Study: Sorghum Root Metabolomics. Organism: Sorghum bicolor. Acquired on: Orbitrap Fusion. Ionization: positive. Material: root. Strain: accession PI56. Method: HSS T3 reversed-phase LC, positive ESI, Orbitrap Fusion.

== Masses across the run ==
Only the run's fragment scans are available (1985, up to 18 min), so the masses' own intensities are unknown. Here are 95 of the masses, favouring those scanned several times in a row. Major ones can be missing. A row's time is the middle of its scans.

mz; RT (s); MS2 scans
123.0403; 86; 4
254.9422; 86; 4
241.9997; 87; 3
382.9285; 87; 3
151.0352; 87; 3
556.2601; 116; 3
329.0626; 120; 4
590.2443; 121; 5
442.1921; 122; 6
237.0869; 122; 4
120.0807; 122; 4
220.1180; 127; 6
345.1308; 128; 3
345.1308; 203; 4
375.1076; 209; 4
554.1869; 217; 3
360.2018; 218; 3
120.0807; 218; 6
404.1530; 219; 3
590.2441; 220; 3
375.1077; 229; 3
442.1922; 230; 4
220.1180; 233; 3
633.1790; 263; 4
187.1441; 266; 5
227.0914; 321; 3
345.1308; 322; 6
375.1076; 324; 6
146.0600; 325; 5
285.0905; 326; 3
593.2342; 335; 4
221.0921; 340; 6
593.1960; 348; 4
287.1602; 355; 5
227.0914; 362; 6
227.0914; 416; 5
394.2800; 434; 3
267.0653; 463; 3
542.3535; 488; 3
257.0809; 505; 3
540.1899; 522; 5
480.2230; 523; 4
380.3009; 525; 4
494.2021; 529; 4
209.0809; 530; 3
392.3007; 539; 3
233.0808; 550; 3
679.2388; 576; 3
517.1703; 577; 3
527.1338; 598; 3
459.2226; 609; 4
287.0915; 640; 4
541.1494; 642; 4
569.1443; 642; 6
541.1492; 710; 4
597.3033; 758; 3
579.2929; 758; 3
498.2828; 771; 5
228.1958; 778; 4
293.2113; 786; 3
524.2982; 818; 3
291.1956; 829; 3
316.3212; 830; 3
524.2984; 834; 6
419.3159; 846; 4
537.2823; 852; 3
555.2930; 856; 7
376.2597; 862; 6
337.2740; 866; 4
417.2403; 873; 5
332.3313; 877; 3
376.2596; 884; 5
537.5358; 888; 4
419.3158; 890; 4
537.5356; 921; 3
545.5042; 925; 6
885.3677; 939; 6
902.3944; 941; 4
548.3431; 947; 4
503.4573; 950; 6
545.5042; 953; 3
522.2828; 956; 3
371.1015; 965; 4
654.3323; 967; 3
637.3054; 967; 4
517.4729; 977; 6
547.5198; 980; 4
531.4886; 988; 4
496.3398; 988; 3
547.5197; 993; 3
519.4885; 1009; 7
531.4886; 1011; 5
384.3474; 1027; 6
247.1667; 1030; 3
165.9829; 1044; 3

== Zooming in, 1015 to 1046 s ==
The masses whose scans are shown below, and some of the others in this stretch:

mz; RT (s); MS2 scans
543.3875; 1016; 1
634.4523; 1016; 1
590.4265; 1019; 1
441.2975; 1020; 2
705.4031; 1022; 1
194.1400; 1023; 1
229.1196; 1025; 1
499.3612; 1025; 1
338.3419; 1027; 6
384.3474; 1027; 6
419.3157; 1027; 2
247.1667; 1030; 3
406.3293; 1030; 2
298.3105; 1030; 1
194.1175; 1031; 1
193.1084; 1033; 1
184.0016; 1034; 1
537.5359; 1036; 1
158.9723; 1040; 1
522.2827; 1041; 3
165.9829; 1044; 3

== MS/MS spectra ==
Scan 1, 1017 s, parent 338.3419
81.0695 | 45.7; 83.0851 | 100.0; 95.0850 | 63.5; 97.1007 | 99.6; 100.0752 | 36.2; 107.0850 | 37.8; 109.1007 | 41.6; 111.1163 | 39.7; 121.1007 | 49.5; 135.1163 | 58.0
Composition C22H44NO+; not identified further. (p = 1.00). Class: Fatty Acyls.
Peak formulas, by exact mass:
- 81.0695 = C6H9+
- 83.0851 = C6H11+
- 95.0850 = C7H11+
- 97.1007 = C7H13+
- 100.0752 = C5H10NO+
- 107.0850 = C8H11+
- 109.1007 = C8H13+
- 111.1163 = C8H15+
- 121.1007 = C9H13+
- 135.1163 = C10H15+

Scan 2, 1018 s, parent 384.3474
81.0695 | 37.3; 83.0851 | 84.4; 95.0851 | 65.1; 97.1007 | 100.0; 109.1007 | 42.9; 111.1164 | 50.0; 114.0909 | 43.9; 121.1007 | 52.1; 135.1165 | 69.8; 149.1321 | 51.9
Likely formula C23H45NO3 ([M+H]+, ion C23H46NO3+). (p = 0.97). Class: Fatty Acyls.
Possible structures for C23H45NO3 [M+H]+ (probability):
- 23-amino-23-oxotricosanoic acid, NC(=O)CCCCCCCCCCCCCCCCCCCCCC(=O)O 0.13
- something else 0.87
Peak formulas, by exact mass:
- 81.0695 = C6H9+
- 83.0851 = C6H11+
- 95.0851 = C7H11+
- 97.1007 = C7H13+
- 109.1007 = C8H13+
- 111.1164 = C8H15+
- 114.0909 = C6H12NO+
- 121.1007 = C9H13+
- 135.1165 = C10H15+
- 149.1321 = C11H17+

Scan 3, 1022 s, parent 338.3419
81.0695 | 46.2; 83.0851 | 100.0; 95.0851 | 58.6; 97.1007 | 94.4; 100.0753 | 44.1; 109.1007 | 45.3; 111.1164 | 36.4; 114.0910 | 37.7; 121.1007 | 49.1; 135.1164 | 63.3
Composition C22H44NO+; not identified further. (p = 1.00). Class: Fatty Acyls.
Peak formulas, by exact mass:
- 81.0695 = C6H9+
- 83.0851 = C6H11+
- 95.0851 = C7H11+
- 97.1007 = C7H13+
- 100.0753 = C5H10NO+
- 109.1007 = C8H13+
- 111.1164 = C8H15+
- 114.0910 = C6H12NO+
- 121.1007 = C9H13+
- 135.1164 = C10H15+

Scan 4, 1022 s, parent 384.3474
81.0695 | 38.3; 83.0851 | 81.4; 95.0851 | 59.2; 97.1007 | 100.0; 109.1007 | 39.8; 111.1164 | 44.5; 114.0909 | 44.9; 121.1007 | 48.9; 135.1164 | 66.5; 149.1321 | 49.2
Likely formula C23H45NO3 ([M+H]+, ion C23H46NO3+). (p = 0.97). Class: Fatty Acyls.
Possible structures for C23H45NO3 [M+H]+ (probability):
- 23-amino-23-oxotricosanoic acid, NC(=O)CCCCCCCCCCCCCCCCCCCCCC(=O)O 0.13
- something else 0.87
Peak formulas, by exact mass:
- 81.0695 = C6H9+
- 83.0851 = C6H11+
- 95.0851 = C7H11+
- 97.1007 = C7H13+
- 109.1007 = C8H13+
- 111.1164 = C8H15+
- 114.0909 = C6H12NO+
- 121.1007 = C9H13+
- 135.1164 = C10H15+
- 149.1321 = C11H17+

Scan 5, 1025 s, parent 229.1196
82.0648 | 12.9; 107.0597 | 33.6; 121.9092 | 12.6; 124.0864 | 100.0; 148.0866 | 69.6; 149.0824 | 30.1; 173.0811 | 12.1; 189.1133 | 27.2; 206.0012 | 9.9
Tentative composition C11H13N6+. (p = 0.50).
Possible structures for C11H12N6 [M+H]+ (probability):
- Cc1cc(C)nc(Nc2c(C#N)cnn2C)n1 0.07
- Cc1cc(C)nc(-n2nc(C)c(C#N)c2N)n1 0.04
- something else 0.89
Peak formulas, by exact mass:
- 82.0648 = C5H8N+
- 107.0597 = C6H7N2+
- 124.0864 = C6H10N3+
- 148.0866 = C8H10N3+
- 149.0824 = C7H9N4+
- 173.0811 = C9H9N4+
- 189.1133 = C10H13N4+

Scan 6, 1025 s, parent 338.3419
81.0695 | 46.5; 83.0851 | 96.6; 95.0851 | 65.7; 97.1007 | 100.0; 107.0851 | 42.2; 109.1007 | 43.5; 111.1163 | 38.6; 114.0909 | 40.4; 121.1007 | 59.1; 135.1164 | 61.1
Composition C22H44NO+; not identified further. (p = 1.00). Class: Fatty Acyls.
Peak formulas, by exact mass:
- 81.0695 = C6H9+
- 83.0851 = C6H11+
- 95.0851 = C7H11+
- 97.1007 = C7H13+
- 107.0851 = C8H11+
- 109.1007 = C8H13+
- 111.1163 = C8H15+
- 114.0909 = C6H12NO+
- 121.1007 = C9H13+
- 135.1164 = C10H15+

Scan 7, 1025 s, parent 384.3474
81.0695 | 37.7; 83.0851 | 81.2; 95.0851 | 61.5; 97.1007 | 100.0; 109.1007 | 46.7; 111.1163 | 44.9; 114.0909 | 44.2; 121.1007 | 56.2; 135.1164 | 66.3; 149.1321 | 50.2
Likely formula C23H45NO3 ([M+H]+, ion C23H46NO3+). (p = 0.97). Class: Fatty Acyls.
Possible structures for C23H45NO3 [M+H]+ (probability):
- 23-amino-23-oxotricosanoic acid, NC(=O)CCCCCCCCCCCCCCCCCCCCCC(=O)O 0.13
- something else 0.87
Peak formulas, by exact mass:
- 81.0695 = C6H9+
- 83.0851 = C6H11+
- 95.0851 = C7H11+
- 97.1007 = C7H13+
- 109.1007 = C8H13+
- 111.1163 = C8H15+
- 114.0909 = C6H12NO+
- 121.1007 = C9H13+
- 135.1164 = C10H15+
- 149.1321 = C11H17+

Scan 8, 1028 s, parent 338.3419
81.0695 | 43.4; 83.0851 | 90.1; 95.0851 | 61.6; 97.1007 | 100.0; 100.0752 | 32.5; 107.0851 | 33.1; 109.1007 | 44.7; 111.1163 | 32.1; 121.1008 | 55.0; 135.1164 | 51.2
Composition C22H44NO+; not identified further. (p = 1.00). Class: Fatty Acyls. May be an in-source fragment.
Peak formulas, by exact mass:
- 81.0695 = C6H9+
- 83.0851 = C6H11+
- 95.0851 = C7H11+
- 97.1007 = C7H13+
- 100.0752 = C5H10NO+
- 107.0851 = C8H11+
- 109.1007 = C8H13+
- 111.1163 = C8H15+
- 121.1008 = C9H13+
- 135.1164 = C10H15+

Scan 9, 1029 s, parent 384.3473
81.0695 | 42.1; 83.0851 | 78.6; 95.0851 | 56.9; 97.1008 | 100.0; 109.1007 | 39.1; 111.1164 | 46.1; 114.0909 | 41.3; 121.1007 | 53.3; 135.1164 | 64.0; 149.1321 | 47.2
Likely formula C23H45NO3 ([M+H]+, ion C23H46NO3+). (p = 0.97). Class: Fatty Acyls.
Possible structures for C23H45NO3 [M+H]+ (probability):
- 23-amino-23-oxotricosanoic acid, NC(=O)CCCCCCCCCCCCCCCCCCCCCC(=O)O 0.13
- something else 0.87
Peak formulas, by exact mass:
- 81.0695 = C6H9+
- 83.0851 = C6H11+
- 95.0851 = C7H11+
- 97.1008 = C7H13+
- 109.1007 = C8H13+
- 111.1164 = C8H15+
- 114.0909 = C6H12NO+
- 121.1007 = C9H13+
- 135.1164 = C10H15+
- 149.1321 = C11H17+

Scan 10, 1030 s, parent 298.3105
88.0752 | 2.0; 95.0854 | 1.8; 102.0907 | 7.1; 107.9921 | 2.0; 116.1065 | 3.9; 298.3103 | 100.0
Likely formula C19H39NO ([M+H]+, ion C19H40NO+). (p = 0.89).
Possible structures for C19H39NO [M+H]+ (probability):
- nonadecanamide, CCCCCCCCCCCCCCCCCCC(N)=O 0.24
- something else 0.76
Peak formulas, by exact mass:
- 88.0752 = C4H10NO+
- 95.0854 = C7H11+
- 102.0907 = C5H12NO+
- 116.1065 = C6H14NO+
- 298.3103 = C19H40NO+ precursor

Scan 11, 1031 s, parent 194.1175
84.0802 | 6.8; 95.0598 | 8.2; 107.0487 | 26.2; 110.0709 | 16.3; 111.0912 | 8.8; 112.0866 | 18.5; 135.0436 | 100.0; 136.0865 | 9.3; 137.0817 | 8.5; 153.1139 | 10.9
Likely formula C11H15NO2 ([M+H]+, ion C11H16NO2+). (p = 0.95).
Peak formulas, by exact mass:
- 84.0802 = C5H10N+
- 107.0487 = C7H7O+
- 135.0436 = C8H7O2+

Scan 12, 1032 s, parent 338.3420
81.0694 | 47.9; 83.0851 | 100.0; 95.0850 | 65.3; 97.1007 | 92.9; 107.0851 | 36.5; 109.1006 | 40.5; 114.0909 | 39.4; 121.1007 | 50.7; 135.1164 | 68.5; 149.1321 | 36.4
Composition C22H44NO+; not identified further. (p = 1.00). Class: Fatty Acyls.
Peak formulas, by exact mass:
- 81.0694 = C6H9+
- 83.0851 = C6H11+
- 95.0850 = C7H11+
- 97.1007 = C7H13+
- 107.0851 = C8H11+
- 109.1006 = C8H13+
- 114.0909 = C6H12NO+
- 121.1007 = C9H13+
- 135.1164 = C10H15+
- 149.1321 = C11H17+

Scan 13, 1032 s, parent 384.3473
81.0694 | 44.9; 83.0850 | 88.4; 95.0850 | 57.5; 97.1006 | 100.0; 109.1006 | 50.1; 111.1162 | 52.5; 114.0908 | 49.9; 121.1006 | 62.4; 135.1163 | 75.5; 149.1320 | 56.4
Likely formula C23H45NO3 ([M+H]+, ion C23H46NO3+). (p = 0.91).
Possible structures for C23H45NO3 [M+H]+ (probability):
- 23-amino-23-oxotricosanoic acid, NC(=O)CCCCCCCCCCCCCCCCCCCCCC(=O)O 0.15
- something else 0.85
Peak formulas, by exact mass:
- 81.0694 = C6H9+
- 83.0850 = C6H11+
- 95.0850 = C7H11+
- 97.1006 = C7H13+
- 109.1006 = C8H13+
- 111.1162 = C8H15+
- 114.0908 = C6H12NO+
- 121.1006 = C9H13+
- 135.1163 = C10H15+
- 149.1320 = C11H17+

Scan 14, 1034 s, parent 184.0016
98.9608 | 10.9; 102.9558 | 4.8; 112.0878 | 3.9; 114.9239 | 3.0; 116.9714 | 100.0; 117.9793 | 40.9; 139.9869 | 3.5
Reads as inorganic or metal-containing ion. (p = 0.80)

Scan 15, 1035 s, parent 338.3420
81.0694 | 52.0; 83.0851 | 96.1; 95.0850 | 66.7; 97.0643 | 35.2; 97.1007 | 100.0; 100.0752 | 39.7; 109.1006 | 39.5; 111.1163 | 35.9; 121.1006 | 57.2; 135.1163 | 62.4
Composition C22H44NO+; not identified further. (p = 1.00). Class: Fatty Acyls.
Peak formulas, by exact mass:
- 81.0694 = C6H9+
- 83.0851 = C6H11+
- 95.0850 = C7H11+
- 97.0643 = C6H9O+
- 97.1007 = C7H13+
- 100.0752 = C5H10NO+
- 109.1006 = C8H13+
- 111.1163 = C8H15+
- 121.1006 = C9H13+
- 135.1163 = C10H15+

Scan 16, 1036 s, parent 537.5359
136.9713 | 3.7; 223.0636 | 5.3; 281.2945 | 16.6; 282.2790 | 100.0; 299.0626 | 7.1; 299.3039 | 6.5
Likely N-[2-(hexadecanoylamino)ethyl]hexadecanamide, CCCCCCCCCCCCCCCC(=O)NCCNC(=O)CCCCCCCCCCCCCCC or a close isomer (C34H68N2O2, [M+H]+). (p = 0.73). Class: Fatty Acyls.
Peak formulas, by exact mass:
- 281.2945 = C18H37N2+
- 282.2790 = C18H36NO+
- 299.3039 = C18H39N2O+

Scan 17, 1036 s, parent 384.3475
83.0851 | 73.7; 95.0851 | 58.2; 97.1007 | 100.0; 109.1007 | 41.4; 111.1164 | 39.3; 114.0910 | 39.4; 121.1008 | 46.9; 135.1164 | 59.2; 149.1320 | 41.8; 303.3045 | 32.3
Likely formula C23H45NO3 ([M+H]+, ion C23H46NO3+). (p = 0.97). Class: Fatty Acyls.
Possible structures for C23H45NO3 [M+H]+ (probability):
- 23-amino-23-oxotricosanoic acid, NC(=O)CCCCCCCCCCCCCCCCCCCCCC(=O)O 0.13
- something else 0.87
Peak formulas, by exact mass:
- 83.0851 = C6H11+
- 95.0851 = C7H11+
- 97.1007 = C7H13+
- 109.1007 = C8H13+
- 111.1164 = C8H15+
- 114.0910 = C6H12NO+
- 121.1008 = C9H13+
- 135.1164 = C10H15+
- 149.1320 = C11H17+
- 303.3045 = C22H39+

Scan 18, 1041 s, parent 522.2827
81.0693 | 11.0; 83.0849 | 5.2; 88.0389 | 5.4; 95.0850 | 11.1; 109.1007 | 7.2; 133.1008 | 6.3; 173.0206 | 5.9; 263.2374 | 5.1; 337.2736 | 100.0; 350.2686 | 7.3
Composition C24H45NO9P+; not identified further. (p = 1.00). Class: Glycerophospholipids.
Peak formulas, by exact mass:
- 81.0693 = C6H9+
- 83.0849 = C6H11+
- 88.0389 = C3H6NO2+
- 95.0850 = C7H11+
- 109.1007 = C8H13+
- 133.1008 = C10H13+
- 173.0206 = C3H10O6P+
- 337.2736 = C21H37O3+
- 350.2686 = C21H36NO3+

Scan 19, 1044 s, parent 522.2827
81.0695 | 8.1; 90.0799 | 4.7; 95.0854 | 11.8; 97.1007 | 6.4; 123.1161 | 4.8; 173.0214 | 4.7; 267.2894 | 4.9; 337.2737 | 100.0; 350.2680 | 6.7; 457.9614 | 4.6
Composition C24H45NO9P+; not identified further. (p = 1.00). Class: Glycerophospholipids.
Peak formulas, by exact mass:
- 81.0695 = C6H9+
- 95.0854 = C7H11+
- 97.1007 = C7H13+
- 123.1161 = C9H15+
- 173.0214 = C3H10O6P+
- 337.2737 = C21H37O3+
- 350.2680 = C21H36NO3+

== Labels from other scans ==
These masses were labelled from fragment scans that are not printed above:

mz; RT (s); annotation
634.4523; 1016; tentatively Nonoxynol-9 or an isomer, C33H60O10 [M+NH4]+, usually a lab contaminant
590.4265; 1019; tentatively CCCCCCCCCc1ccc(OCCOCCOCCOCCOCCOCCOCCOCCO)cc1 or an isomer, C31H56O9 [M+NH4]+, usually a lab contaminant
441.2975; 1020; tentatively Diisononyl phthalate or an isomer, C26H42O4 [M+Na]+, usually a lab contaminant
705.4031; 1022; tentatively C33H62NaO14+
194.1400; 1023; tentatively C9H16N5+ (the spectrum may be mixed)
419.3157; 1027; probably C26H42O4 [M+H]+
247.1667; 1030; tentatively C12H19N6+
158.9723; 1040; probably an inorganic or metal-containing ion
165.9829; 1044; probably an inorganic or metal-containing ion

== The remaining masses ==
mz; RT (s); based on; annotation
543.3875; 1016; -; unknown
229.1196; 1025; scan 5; tentatively C11H13N6+
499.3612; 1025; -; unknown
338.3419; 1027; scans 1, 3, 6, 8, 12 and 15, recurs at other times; C22H44NO+ (perhaps background, or a peak's tail)
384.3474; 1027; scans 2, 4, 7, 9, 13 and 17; probably C23H45NO3 [M+H]+
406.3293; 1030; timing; probably [M+Na]+ of the molecule that gives 384.3474 (C23H45NO3)
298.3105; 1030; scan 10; probably C19H39NO [M+H]+
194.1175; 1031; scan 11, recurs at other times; probably C11H15NO2 [M+H]+ (perhaps background, or a peak's tail)
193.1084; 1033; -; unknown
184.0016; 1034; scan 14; probably an inorganic or metal-containing ion
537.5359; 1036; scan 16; likely N-[2-(hexadecanoylamino)ethyl]hexadecanamide or an isomer, C34H68N2O2 [M+H]+, usually a lab contaminant
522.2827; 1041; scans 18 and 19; C24H45NO9P+

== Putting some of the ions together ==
- At 1027 s, 2 masses probably come from one molecule, C23H45NO3: 384.3474 [M+H]+ and 406.3293 [M+Na]+.